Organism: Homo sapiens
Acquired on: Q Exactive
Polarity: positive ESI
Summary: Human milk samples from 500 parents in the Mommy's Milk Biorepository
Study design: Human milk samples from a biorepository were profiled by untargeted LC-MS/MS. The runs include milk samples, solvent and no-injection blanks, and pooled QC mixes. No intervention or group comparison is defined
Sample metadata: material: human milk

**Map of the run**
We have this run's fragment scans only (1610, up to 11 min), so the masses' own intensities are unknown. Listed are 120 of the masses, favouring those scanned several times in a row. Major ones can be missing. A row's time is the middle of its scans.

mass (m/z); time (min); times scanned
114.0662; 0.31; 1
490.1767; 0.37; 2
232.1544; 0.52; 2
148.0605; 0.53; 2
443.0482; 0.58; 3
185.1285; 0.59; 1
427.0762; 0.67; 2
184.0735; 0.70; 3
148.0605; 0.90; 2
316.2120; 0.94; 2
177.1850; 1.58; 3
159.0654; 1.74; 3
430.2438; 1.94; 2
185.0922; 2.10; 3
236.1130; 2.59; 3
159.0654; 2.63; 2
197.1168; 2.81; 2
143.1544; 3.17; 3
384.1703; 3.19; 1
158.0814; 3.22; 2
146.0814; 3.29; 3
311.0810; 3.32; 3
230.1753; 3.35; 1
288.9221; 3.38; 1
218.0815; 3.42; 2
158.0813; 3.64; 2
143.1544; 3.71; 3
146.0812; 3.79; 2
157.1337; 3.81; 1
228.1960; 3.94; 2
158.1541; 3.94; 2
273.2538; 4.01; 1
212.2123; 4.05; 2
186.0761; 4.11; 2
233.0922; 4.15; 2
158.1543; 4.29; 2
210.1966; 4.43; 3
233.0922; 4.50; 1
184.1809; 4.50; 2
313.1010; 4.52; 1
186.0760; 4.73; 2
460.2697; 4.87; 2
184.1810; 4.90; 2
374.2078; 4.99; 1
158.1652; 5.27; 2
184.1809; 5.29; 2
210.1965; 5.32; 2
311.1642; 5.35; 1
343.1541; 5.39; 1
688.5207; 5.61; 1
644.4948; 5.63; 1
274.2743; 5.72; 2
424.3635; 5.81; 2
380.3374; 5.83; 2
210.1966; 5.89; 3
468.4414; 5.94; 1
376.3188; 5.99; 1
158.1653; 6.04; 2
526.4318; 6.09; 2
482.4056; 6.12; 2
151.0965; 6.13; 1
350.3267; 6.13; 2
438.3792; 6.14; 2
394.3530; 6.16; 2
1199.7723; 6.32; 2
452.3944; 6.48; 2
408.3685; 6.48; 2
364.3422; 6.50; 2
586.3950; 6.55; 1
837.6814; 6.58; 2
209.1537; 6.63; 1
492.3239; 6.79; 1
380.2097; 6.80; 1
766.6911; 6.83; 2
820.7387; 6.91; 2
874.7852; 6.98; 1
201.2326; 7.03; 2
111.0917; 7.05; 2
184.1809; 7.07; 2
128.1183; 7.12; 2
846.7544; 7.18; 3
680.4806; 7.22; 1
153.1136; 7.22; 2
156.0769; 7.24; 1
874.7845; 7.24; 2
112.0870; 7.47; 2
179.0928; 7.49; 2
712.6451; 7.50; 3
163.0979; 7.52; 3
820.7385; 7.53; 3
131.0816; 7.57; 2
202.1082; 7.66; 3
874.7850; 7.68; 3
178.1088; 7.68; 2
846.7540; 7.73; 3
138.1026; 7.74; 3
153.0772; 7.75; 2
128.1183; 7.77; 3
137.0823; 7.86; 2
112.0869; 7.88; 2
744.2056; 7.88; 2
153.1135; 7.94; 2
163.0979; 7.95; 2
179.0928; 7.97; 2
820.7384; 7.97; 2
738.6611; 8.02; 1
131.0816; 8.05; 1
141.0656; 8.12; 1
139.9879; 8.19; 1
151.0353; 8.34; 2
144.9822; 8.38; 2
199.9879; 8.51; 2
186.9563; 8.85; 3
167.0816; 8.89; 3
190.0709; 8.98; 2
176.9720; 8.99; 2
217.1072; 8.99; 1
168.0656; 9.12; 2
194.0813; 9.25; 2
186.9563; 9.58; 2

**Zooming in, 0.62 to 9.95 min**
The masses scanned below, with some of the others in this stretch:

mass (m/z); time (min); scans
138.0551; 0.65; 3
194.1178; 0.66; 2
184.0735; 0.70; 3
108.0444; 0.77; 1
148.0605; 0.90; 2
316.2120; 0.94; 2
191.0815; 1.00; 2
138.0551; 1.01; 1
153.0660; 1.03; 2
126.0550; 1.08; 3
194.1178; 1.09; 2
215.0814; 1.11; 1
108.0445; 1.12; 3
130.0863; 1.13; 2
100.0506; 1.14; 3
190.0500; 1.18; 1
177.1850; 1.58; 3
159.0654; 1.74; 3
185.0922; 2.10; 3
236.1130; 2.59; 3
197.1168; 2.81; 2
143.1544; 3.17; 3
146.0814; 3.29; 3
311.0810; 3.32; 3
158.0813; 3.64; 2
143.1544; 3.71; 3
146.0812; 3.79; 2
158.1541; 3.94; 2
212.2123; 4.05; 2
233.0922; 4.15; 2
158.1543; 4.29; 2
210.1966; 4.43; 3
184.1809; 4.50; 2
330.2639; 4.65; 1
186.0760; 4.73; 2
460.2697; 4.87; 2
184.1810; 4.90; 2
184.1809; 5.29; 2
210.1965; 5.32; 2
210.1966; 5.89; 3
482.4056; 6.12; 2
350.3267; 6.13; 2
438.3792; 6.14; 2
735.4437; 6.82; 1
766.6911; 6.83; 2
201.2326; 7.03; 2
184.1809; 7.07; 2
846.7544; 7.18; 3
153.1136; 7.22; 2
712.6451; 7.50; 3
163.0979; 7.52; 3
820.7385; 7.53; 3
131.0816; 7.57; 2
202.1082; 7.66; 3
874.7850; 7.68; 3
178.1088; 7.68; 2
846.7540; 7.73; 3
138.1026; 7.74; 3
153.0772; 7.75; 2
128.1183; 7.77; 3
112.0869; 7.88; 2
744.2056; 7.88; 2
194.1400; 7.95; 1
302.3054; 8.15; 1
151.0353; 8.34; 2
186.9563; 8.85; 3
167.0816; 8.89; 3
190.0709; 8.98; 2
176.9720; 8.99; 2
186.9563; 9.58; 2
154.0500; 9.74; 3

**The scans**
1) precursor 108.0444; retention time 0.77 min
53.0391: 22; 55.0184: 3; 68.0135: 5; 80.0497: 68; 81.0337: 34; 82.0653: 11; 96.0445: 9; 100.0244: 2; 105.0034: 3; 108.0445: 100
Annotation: Ion formula C6H6NO+; adduct and structure open. Confidence 0.99.
Candidates, with the chance of each:
- 3-amino-4-hydroxycyclohexa-2,5-dien-1-one, NC1=CC(=O)C=CC1O as [M+H-H2O]+ (0.09)
- Pyridine-3-carbaldehyde, O=Cc1cccnc1 as [M+H]+ (0.05)
- none of these (0.86)
Fragment ions:
- m/z 53.0391 C4H5+ loss of C2HNO
- m/z 55.0184 C3H3O+ loss of C3H3N
- m/z 68.0135 C3H2NO+ loss of C3H4
- m/z 80.0497 C5H6N+ loss of CO
- m/z 81.0337 C5H5O+ loss of HCN
- m/z 108.0445 C6H6NO+ precursor

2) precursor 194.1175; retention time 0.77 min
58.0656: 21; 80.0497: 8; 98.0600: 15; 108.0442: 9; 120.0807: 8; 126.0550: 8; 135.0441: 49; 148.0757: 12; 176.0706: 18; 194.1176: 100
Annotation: Ion formula C11H16NO2+; adduct and structure open. Confidence 0.99.
Candidates, with the chance of each:
- (3-carboxyphenyl)methyl-trimethylazanium, C[N+](C)(C)Cc1cccc(C(=O)O)c1 as [M]+ (0.21)
- (4-carboxyphenyl)methyl-trimethylazanium, C[N+](C)(C)Cc1ccc(C(=O)O)cc1 as [M]+ (0.15)
- 1,3-Benzodioxolylbutanamine, CCC(N)Cc1ccc2c(c1)OCO2 as [M+H]+ (0.08)
- C[N+](C)(C)Cc1ccc2c(c1)OCO2 as [M]+ (in silico) (0.03)
- none of these (0.53)
Fragment ions:
- m/z 58.0656 C3H8N+
- m/z 80.0497 C5H6N+
- m/z 98.0600 C5H8NO+ loss of C6H8O
- m/z 108.0442 C6H6NO+ loss of C5H10O
- m/z 120.0807 C8H10N+ loss of C3H6O2
- m/z 126.0550 C6H8NO2+ loss of C5H8
- m/z 135.0441 C8H7O2+ loss of C3H9N
- m/z 148.0757 C9H10NO+ loss of C2H6O
- m/z 194.1176 C11H16NO2+ precursor

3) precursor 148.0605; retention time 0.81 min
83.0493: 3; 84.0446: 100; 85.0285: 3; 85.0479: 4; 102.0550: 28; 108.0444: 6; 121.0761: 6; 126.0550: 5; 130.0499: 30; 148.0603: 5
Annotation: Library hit: glutamic acid; C5H9NO4; [M+H]+; NC(CCC(=O)O)C(=O)O. (Organic acids and derivatives / Carboxylic acids and derivatives).
Fragment ions:
- m/z 84.0446 C4H6NO+ loss of CH2O2 + H2O
- m/z 85.0285 C4H5O2+ loss of CH5NO2
- m/z 102.0550 C4H8NO2+ loss of CH2O2
- m/z 130.0499 C5H8NO3+ loss of H2O
- m/z 148.0603 C5H10NO4+ precursor

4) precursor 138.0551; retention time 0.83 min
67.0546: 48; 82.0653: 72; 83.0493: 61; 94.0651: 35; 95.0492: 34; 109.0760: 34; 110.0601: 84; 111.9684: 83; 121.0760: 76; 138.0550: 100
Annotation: Ion formula C7H8NO2+; adduct and structure open. Confidence 0.99.
Fragment ions:
- m/z 67.0546 C5H7+ loss of C2HNO2
- m/z 82.0653 C5H8N+ loss of C2O2
- m/z 83.0493 C5H7O+ loss of C2HNO
- m/z 94.0651 C6H8N+ loss of CO2
- m/z 95.0492 C6H7O+ loss of HNCO
- m/z 110.0601 C6H8NO+ loss of CO
- m/z 138.0550 C7H8NO2+ precursor

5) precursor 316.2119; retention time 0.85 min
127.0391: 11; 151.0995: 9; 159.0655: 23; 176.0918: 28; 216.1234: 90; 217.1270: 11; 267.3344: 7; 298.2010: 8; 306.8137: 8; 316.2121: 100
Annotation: Ion C16H30NO5+, likely [M+H]+ of C16H29NO5; structure open. Confidence 0.82.
Candidates for C16H29NO5 [M+H]+, with the chance of each:
- COC(=O)CCC(=O)OCCN1C(C)(C)CC(O)CC1(C)C (0.28)
- COC(=O)CCC(=O)OCCN1C(C)(C)CCC(O)C1(C)C (0.04)
- C=C(CC(=O)OC)OOCCN1C(C)(C)CC(O)CC1(C)C (0.04)
- none of these (0.64)
Fragment ions:
- m/z 127.0391 C6H7O3+
- m/z 159.0655 C7H11O4+
- m/z 176.0918 C7H14NO4+
- m/z 216.1234 C10H18NO4+
- m/z 298.2010 C16H28NO4+ loss of H2O
- m/z 316.2121 C16H30NO5+ precursor

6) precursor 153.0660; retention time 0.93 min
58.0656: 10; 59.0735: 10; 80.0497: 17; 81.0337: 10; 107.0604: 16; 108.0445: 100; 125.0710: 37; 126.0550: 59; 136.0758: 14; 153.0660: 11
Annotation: Ion C7H9N2O2+, likely [M+H]+ of C7H8N2O2; structure open. Confidence 0.85.
Fragment ions:
- m/z 80.0497 C5H6N+ loss of C2H3NO2
- m/z 81.0337 C5H5O+ loss of C2H4N2O
- m/z 107.0604 C6H7N2+ loss of CH2O2
- m/z 108.0445 C6H6NO+ loss of CH3NO
- m/z 125.0710 C6H9N2O+ loss of CO
- m/z 126.0550 C6H8NO2+ loss of HCN
- m/z 153.0660 C7H9N2O2+ precursor

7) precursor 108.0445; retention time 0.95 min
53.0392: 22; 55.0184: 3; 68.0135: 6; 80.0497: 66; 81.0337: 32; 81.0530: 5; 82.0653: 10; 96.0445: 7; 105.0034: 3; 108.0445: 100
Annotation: Ion formula C6H6NO+; adduct and structure open. Confidence 0.99.
Candidates, with the chance of each:
- 3-amino-4-hydroxycyclohexa-2,5-dien-1-one, NC1=CC(=O)C=CC1O as [M+H-H2O]+ (0.09)
- Pyridine-3-carbaldehyde, O=Cc1cccnc1 as [M+H]+ (0.05)
- none of these (0.86)
Fragment ions:
- m/z 53.0392 C4H5+ loss of C2HNO
- m/z 55.0184 C3H3O+ loss of C3H3N
- m/z 68.0135 C3H2NO+ loss of C3H4
- m/z 80.0497 C5H6N+ loss of CO
- m/z 81.0337 C5H5O+ loss of HCN
- m/z 108.0445 C6H6NO+ precursor

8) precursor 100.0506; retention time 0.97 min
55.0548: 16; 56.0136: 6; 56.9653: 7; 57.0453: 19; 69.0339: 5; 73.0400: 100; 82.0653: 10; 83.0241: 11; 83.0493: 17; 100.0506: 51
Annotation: Ion C3H6N3O+, likely [M+H]+ of C3H5N3O; structure open. Confidence 0.98.
Candidates for C3H5N3O [M+H]+, with the chance of each:
- cyanomethylurea, N#CCNC(N)=O (0.13)
- 5-amino-1H-imidazol-4-ol, Nc1[nH]cnc1O (0.07)
- N=C1OC(=N)C1N (in silico) (0.06)
- 4-amino-1,3-dihydroimidazol-2-one, Nc1c[nH]c(=O)[nH]1 (0.05)
- 2,5-dihydro-1H-1,3,5-triazin-6-one, O=C1NC=NCN1 (0.05)
- none of these (0.64)
Fragment ions:
- m/z 56.0136 C2H2NO+ loss of CH4N2
- m/z 57.0453 C2H5N2+ loss of HNCO
- m/z 73.0400 C2H5N2O+ loss of HCN
- m/z 83.0241 C3H3N2O+ loss of NH3
- m/z 100.0506 C3H6N3O+ precursor

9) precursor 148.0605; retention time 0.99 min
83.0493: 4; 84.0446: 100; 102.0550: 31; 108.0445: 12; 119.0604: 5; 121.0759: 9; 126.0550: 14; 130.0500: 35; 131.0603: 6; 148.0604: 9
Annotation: C5H9NO4, seen as [M+H]+; assigned to glutamic acid, NC(CCC(=O)O)C(=O)O. Confidence 0.90. Likely class: Carboxylic acids and derivatives.
Candidates for C5H9NO4 [M+H]+, with the chance of each:
- glutamic acid, NC(CCC(=O)O)C(=O)O (0.90)
- none of these (0.10)
Fragment ions:
- m/z 84.0446 C4H6NO+ loss of CH2O2 + H2O
- m/z 102.0550 C4H8NO2+ loss of CH2O2
- m/z 130.0500 C5H8NO3+ loss of H2O
- m/z 148.0604 C5H10NO4+ precursor

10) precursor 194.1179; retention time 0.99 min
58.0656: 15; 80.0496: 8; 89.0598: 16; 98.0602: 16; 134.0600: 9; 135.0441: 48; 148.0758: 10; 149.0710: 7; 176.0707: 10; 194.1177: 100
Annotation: Ion formula C11H16NO2+; adduct and structure open. Confidence 0.99.
Candidates, with the chance of each:
- (3-carboxyphenyl)methyl-trimethylazanium, C[N+](C)(C)Cc1cccc(C(=O)O)c1 as [M]+ (0.21)
- (4-carboxyphenyl)methyl-trimethylazanium, C[N+](C)(C)Cc1ccc(C(=O)O)cc1 as [M]+ (0.15)
- 1,3-Benzodioxolylbutanamine, CCC(N)Cc1ccc2c(c1)OCO2 as [M+H]+ (0.08)
- C[N+](C)(C)Cc1ccc2c(c1)OCO2 as [M]+ (in silico) (0.03)
- none of these (0.53)
Fragment ions:
- m/z 58.0656 C3H8N+
- m/z 80.0496 C5H6N+
- m/z 98.0602 C5H8NO+ loss of C6H8O
- m/z 134.0600 C8H8NO+ loss of C3H8O
- m/z 135.0441 C8H7O2+ loss of C3H9N
- m/z 148.0758 C9H10NO+ loss of C2H6O
- m/z 194.1177 C11H16NO2+ precursor

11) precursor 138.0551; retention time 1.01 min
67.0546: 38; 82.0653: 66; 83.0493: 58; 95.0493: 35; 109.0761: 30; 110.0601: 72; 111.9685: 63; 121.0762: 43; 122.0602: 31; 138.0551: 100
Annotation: Ion formula C7H8NO2+; adduct and structure open. Confidence 0.99.
Fragment ions:
- m/z 67.0546 C5H7+ loss of C2HNO2
- m/z 82.0653 C5H8N+ loss of C2O2
- m/z 83.0493 C5H7O+ loss of C2HNO
- m/z 95.0493 C6H7O+ loss of HNCO
- m/z 110.0601 C6H8NO+ loss of CO
- m/z 138.0551 C7H8NO2+ precursor

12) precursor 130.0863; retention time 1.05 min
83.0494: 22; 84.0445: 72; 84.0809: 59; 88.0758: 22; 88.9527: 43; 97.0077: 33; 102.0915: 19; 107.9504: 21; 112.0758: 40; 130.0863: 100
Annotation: Ion formula C6H12NO2+; adduct and structure open. Confidence 1.00.
Candidates, with the chance of each:
- Afegostat, OCC1CNCC(O)C1O as [M+H-H2O]+ (0.26)
- Nipecotic acid, O=C(O)C1CCCNC1 as [M+H]+ (0.15)
- 2-aminocyclopentanecarboxylic acid, NC1CCCC1C(=O)O as [M+H]+ (0.07)
- Isonipecotic acid, O=C(O)C1CCNCC1 as [M+H]+ (0.04)
- none of these (0.48)
Fragment ions:
- m/z 83.0494 C5H7O+ loss of CH5NO
- m/z 84.0445 C4H6NO+ loss of C2H6O
- m/z 84.0809 C5H10N+ loss of CH2O2
- m/z 88.0758 C4H10NO+ loss of C2H2O
- m/z 102.0915 C5H12NO+ loss of CO
- m/z 112.0758 C6H10NO+ loss of H2O
- m/z 130.0863 C6H12NO2+ precursor

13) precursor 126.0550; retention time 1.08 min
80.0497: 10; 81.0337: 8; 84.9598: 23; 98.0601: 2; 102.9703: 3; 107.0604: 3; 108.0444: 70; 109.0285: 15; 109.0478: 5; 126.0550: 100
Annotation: Ion C6H8NO2+, likely [M+H]+ of C6H7NO2; structure open. Confidence 0.96. Likely class: Phenols.
Candidates for C6H7NO2 [M+H]+, with the chance of each:
- 4-aminobenzene-1,3-diol, Nc1ccc(O)cc1O (0.06)
- 4-Aminocatechol, Nc1ccc(O)c(O)c1 (0.06)
- 3-aminobenzene-1,2-diol, Nc1cccc(O)c1O (0.06)
- 2-aminobenzene-1,3-diol, Nc1c(O)cccc1O (0.05)
- aminohydroquinone, Nc1cc(O)ccc1O (0.04)
- none of these (0.73)
Fragment ions:
- m/z 80.0497 C5H6N+ loss of CH2O2
- m/z 81.0337 C5H5O+ loss of CH3NO
- m/z 108.0444 C6H6NO+ loss of H2O
- m/z 109.0285 C6H5O2+ loss of NH3
- m/z 126.0550 C6H8NO2+ precursor

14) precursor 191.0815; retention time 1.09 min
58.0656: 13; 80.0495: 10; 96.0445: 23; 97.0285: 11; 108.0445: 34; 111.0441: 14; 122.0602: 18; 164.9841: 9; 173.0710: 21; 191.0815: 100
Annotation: Ion formula C10H11N2O2+; adduct and structure open. Confidence 0.94.
Fragment ions:
- m/z 80.0495 C5H6N+
- m/z 96.0445 C5H6NO+ loss of C5H5NO
- m/z 97.0285 C5H5O2+ loss of C5H6N2
- m/z 108.0445 C6H6NO+ loss of C4H5NO
- m/z 111.0441 C6H7O2+ loss of C4H4N2
- m/z 122.0602 C7H8NO+ loss of C3H3NO
- m/z 173.0710 C10H9N2O+ loss of H2O
- m/z 191.0815 C10H11N2O2+ precursor

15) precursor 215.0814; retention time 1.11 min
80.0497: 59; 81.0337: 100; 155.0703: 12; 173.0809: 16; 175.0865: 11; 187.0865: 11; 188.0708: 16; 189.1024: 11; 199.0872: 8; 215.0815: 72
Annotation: Ion formula C12H11N2O2+; adduct and structure open. Confidence 0.98.
Fragment ions:
- m/z 80.0497 C5H6N+
- m/z 81.0337 C5H5O+
- m/z 187.0865 C11H11N2O+ loss of CO
- m/z 188.0708 C11H10NO2+ loss of HCN
- m/z 215.0815 C12H11N2O2+ precursor

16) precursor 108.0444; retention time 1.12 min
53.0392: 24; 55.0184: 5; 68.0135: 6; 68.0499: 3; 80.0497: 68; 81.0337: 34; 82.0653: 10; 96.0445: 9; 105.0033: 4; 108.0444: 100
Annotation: Ion formula C6H6NO+; adduct and structure open. Confidence 0.99.
Candidates, with the chance of each:
- 3-amino-4-hydroxycyclohexa-2,5-dien-1-one, NC1=CC(=O)C=CC1O as [M+H-H2O]+ (0.09)
- Pyridine-3-carbaldehyde, O=Cc1cccnc1 as [M+H]+ (0.05)
- none of these (0.86)
Fragment ions:
- m/z 53.0392 C4H5+ loss of C2HNO
- m/z 55.0184 C3H3O+ loss of C3H3N
- m/z 68.0135 C3H2NO+ loss of C3H4
- m/z 80.0497 C5H6N+ loss of CO
- m/z 81.0337 C5H5O+ loss of HCN
- m/z 108.0444 C6H6NO+ precursor

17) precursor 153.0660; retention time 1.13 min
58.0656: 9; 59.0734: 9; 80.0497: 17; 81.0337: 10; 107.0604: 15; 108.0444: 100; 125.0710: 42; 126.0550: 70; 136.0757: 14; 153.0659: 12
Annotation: Ion C7H9N2O2+, likely [M+H]+ of C7H8N2O2; structure open. Confidence 0.85.
Fragment ions:
- m/z 80.0497 C5H6N+ loss of C2H3NO2
- m/z 81.0337 C5H5O+ loss of C2H4N2O
- m/z 107.0604 C6H7N2+ loss of CH2O2
- m/z 108.0444 C6H6NO+ loss of CH3NO
- m/z 125.0710 C6H9N2O+ loss of CO
- m/z 126.0550 C6H8NO2+ loss of HCN
- m/z 153.0659 C7H9N2O2+ precursor

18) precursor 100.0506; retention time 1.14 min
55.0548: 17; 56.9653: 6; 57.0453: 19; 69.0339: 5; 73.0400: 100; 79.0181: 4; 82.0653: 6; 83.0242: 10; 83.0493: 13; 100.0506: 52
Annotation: Ion C3H6N3O+, likely [M+H]+ of C3H5N3O; structure open. Confidence 0.98.
Candidates for C3H5N3O [M+H]+, with the chance of each:
- cyanomethylurea, N#CCNC(N)=O (0.13)
- 5-amino-1H-imidazol-4-ol, Nc1[nH]cnc1O (0.07)
- N=C1OC(=N)C1N (in silico) (0.06)
- 4-amino-1,3-dihydroimidazol-2-one, Nc1c[nH]c(=O)[nH]1 (0.05)
- 2,5-dihydro-1H-1,3,5-triazin-6-one, O=C1NC=NCN1 (0.05)
- none of these (0.64)
Fragment ions:
- m/z 57.0453 C2H5N2+ loss of HNCO
- m/z 73.0400 C2H5N2O+ loss of HCN
- m/z 83.0242 C3H3N2O+ loss of NH3
- m/z 100.0506 C3H6N3O+ precursor

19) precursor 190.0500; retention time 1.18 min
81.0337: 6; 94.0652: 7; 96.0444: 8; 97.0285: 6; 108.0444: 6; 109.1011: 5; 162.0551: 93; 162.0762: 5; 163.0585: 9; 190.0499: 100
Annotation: Ion C10H8NO3+, likely [M+H]+ of C10H7NO3; structure open. Confidence 0.90.
Candidates for C10H7NO3 [M+H]+, with the chance of each:
- Kynurenic acid, O=C(O)c1cc(=O)c2ccccc2[nH]1 (0.27)
- 8-hydroxy-2-methylquinoline-5,6-dione, Cc1ccc2c(n1)C(O)=CC(=O)C2=O (0.08)
- none of these (0.65)
Fragment ions:
- m/z 81.0337 C5H5O+
- m/z 97.0285 C5H5O2+ loss of C5H3NO
- m/z 108.0444 C6H6NO+ loss of C4H2O2
- m/z 162.0551 C9H8NO2+ loss of CO
- m/z 190.0499 C10H8NO3+ precursor

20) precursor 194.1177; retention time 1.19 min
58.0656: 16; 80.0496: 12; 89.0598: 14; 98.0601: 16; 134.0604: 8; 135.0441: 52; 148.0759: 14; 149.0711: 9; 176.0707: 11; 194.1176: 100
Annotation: Ion formula C11H16NO2+; adduct and structure open. Confidence 0.99.
Candidates, with the chance of each:
- (3-carboxyphenyl)methyl-trimethylazanium, C[N+](C)(C)Cc1cccc(C(=O)O)c1 as [M]+ (0.21)
- (4-carboxyphenyl)methyl-trimethylazanium, C[N+](C)(C)Cc1ccc(C(=O)O)cc1 as [M]+ (0.15)
- 1,3-Benzodioxolylbutanamine, CCC(N)Cc1ccc2c(c1)OCO2 as [M+H]+ (0.08)
- C[N+](C)(C)Cc1ccc2c(c1)OCO2 as [M]+ (in silico) (0.03)
- none of these (0.53)
Fragment ions:
- m/z 58.0656 C3H8N+
- m/z 80.0496 C5H6N+
- m/z 98.0601 C5H8NO+ loss of C6H8O
- m/z 134.0604 C8H8NO+ loss of C3H8O
- m/z 135.0441 C8H7O2+ loss of C3H9N
- m/z 148.0759 C9H10NO+ loss of C2H6O
- m/z 194.1176 C11H16NO2+ precursor

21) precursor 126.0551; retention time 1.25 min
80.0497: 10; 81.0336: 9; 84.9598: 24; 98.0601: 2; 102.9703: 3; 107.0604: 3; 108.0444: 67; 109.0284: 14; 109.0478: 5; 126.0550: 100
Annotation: Ion C6H8NO2+, likely [M+H]+ of C6H7NO2; structure open. Confidence 0.96. Likely class: Phenols.
Candidates for C6H7NO2 [M+H]+, with the chance of each:
- 4-aminobenzene-1,3-diol, Nc1ccc(O)cc1O (0.11)
- 4-Aminocatechol, Nc1ccc(O)c(O)c1 (0.11)
- 3-aminobenzene-1,2-diol, Nc1cccc(O)c1O (0.07)
- 2-aminobenzene-1,3-diol, Nc1c(O)cccc1O (0.05)
- aminohydroquinone, Nc1cc(O)ccc1O (0.04)
- none of these (0.62)
Fragment ions:
- m/z 80.0497 C5H6N+ loss of CH2O2
- m/z 81.0336 C5H5O+ loss of CH3NO
- m/z 108.0444 C6H6NO+ loss of H2O
- m/z 109.0284 C6H5O2+ loss of NH3
- m/z 126.0550 C6H8NO2+ precursor

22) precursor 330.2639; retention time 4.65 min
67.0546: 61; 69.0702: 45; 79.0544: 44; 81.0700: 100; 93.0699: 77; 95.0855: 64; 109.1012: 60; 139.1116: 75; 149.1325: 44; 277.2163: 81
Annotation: Ion formula C18H36NO4+; adduct and structure open. Confidence 1.00.
Fragment ions:
- m/z 67.0546 C5H7+
- m/z 69.0702 C5H9+
- m/z 79.0544 C6H7+
- m/z 81.0700 C6H9+
- m/z 93.0699 C7H9+
- m/z 95.0855 C7H11+
- m/z 109.1012 C8H13+
- m/z 139.1116 C9H15O+
- m/z 149.1325 C11H17+
- m/z 277.2163 C18H29O2+ loss of 2 H2O + NH3

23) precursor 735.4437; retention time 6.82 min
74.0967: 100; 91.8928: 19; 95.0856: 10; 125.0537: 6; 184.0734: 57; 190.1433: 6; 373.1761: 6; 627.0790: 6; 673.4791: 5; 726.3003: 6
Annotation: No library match. Ranked ion formulas (unconfirmed): C39H63N2O11+ 0.09. By mass alone: 95.0856 C7H11+, 74.0967 C4H12N+.

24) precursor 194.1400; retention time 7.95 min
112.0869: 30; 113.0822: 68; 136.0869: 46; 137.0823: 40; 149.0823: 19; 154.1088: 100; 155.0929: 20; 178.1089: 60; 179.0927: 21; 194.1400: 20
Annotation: Ion formula probably C9H16N5+. Confidence 0.57.
Fragment ions:
- m/z 112.0869 C5H10N3+ loss of C4H6N2
- m/z 113.0822 C4H9N4+ loss of C5H7N
- m/z 136.0869 C7H10N3+ loss of C2H6N2
- m/z 137.0823 C6H9N4+ loss of C3H7N
- m/z 149.0823 C7H9N4+ loss of C2H7N
- m/z 154.1088 C6H12N5+ loss of C3H4
- m/z 178.1089 C8H12N5+ loss of CH4
- m/z 194.1400 C9H16N5+ precursor

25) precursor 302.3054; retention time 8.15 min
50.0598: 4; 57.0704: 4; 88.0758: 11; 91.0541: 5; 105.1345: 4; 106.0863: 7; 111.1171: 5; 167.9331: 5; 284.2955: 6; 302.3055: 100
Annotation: Ion formula C18H40NO2+; adduct and structure open. Confidence 1.00. Likely class: Fatty Acyls.
Fragment ions:
- m/z 57.0704 C4H9+
- m/z 111.1171 C8H15+
- m/z 284.2955 C18H38NO+ loss of H2O
- m/z 302.3055 C18H40NO2+ precursor

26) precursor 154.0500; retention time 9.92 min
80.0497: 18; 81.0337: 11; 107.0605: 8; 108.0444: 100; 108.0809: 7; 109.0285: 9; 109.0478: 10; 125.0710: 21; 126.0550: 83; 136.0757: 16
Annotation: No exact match. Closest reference: 2,3,4-Trihydroxybenzaldehyde, O=Cc1ccc(O)c(O)c1O ([M+H]+ 155.0339), shifted by -0.9840 (+HN -O). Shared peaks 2, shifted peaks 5. Formula C7H7NO3, [M+H]+. The link is tentative.
Fragment ions:
- m/z 80.0497 C5H6N+ loss of C2H2O3
- m/z 81.0337 C5H5O+ loss of C2H3NO2
- m/z 108.0444 C6H6NO+ loss of CH2O2
- m/z 109.0285 C6H5O2+ loss of CH3NO
- m/z 126.0550 C6H8NO2+ loss of CO

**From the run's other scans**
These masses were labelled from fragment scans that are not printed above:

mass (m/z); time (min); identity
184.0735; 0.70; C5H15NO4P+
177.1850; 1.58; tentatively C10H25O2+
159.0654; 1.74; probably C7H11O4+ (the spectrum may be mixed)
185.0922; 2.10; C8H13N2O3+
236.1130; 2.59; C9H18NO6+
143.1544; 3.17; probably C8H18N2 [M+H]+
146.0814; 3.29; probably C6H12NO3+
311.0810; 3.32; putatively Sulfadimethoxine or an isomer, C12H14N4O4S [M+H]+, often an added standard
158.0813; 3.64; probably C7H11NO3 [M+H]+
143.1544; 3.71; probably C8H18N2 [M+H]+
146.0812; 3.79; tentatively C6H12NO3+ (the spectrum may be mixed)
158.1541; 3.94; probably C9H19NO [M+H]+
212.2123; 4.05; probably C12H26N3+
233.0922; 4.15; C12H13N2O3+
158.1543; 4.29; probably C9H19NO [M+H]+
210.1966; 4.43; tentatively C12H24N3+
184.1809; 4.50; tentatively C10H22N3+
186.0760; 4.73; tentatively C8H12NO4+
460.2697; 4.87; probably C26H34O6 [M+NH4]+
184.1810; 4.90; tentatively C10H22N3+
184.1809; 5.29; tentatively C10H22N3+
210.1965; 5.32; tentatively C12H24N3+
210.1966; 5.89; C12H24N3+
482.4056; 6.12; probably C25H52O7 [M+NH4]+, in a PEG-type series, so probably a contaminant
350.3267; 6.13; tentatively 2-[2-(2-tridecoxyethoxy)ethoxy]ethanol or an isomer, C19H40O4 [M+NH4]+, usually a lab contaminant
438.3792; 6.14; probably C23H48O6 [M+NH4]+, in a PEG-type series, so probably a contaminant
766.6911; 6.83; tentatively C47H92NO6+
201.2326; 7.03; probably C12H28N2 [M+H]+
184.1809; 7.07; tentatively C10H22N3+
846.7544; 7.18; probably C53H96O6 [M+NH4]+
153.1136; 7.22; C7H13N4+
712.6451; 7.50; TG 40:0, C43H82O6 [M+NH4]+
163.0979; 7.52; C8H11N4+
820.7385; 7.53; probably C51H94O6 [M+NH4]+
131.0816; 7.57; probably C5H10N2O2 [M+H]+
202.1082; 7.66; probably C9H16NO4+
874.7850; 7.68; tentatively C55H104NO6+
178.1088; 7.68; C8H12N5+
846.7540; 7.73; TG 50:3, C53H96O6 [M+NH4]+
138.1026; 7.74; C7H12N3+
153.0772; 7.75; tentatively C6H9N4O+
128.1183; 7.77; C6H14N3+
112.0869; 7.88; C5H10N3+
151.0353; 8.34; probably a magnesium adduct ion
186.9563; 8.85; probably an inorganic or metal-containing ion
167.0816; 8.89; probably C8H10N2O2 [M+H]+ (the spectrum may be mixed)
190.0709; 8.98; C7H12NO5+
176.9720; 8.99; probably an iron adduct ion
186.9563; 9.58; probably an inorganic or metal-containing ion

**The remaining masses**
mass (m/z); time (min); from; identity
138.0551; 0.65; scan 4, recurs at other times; C7H8NO2+ (perhaps background, or a peak's tail)
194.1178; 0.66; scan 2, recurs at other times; C11H16NO2+ (perhaps background, or a peak's tail)
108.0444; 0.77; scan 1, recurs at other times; C6H6NO+ (perhaps background, or a peak's tail)
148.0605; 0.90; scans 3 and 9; putatively glutamic acid, C5H9NO4 [M+H]+
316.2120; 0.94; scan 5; probably C16H29NO5 [M+H]+
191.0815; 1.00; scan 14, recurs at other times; C10H11N2O2+ (perhaps background, or a peak's tail)
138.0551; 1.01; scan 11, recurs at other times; C7H8NO2+ (perhaps background, or a peak's tail)
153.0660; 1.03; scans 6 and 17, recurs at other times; probably C7H8N2O2 [M+H]+ (perhaps background, or a peak's tail)
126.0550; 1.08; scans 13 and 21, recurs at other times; probably C6H7NO2 [M+H]+ (perhaps background, or a peak's tail)
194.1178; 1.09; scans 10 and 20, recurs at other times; C11H16NO2+ (perhaps background, or a peak's tail)
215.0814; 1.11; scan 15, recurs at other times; C12H11N2O2+ (perhaps background, or a peak's tail)
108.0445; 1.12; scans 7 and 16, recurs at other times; C6H6NO+ (perhaps background, or a peak's tail)
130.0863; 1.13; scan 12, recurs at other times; C6H12NO2+ (perhaps background, or a peak's tail)
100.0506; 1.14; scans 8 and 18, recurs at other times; probably C3H5N3O [M+H]+ (perhaps background, or a peak's tail)
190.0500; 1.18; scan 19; probably C10H7NO3 [M+H]+
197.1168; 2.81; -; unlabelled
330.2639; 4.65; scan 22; C18H36NO4+
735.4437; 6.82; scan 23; unlabelled
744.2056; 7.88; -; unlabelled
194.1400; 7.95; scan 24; tentatively C9H16N5+
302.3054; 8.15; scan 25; C18H40NO2+
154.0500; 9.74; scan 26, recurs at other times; probably C7H7NO3 [M+H]+ (perhaps background, or a peak's tail)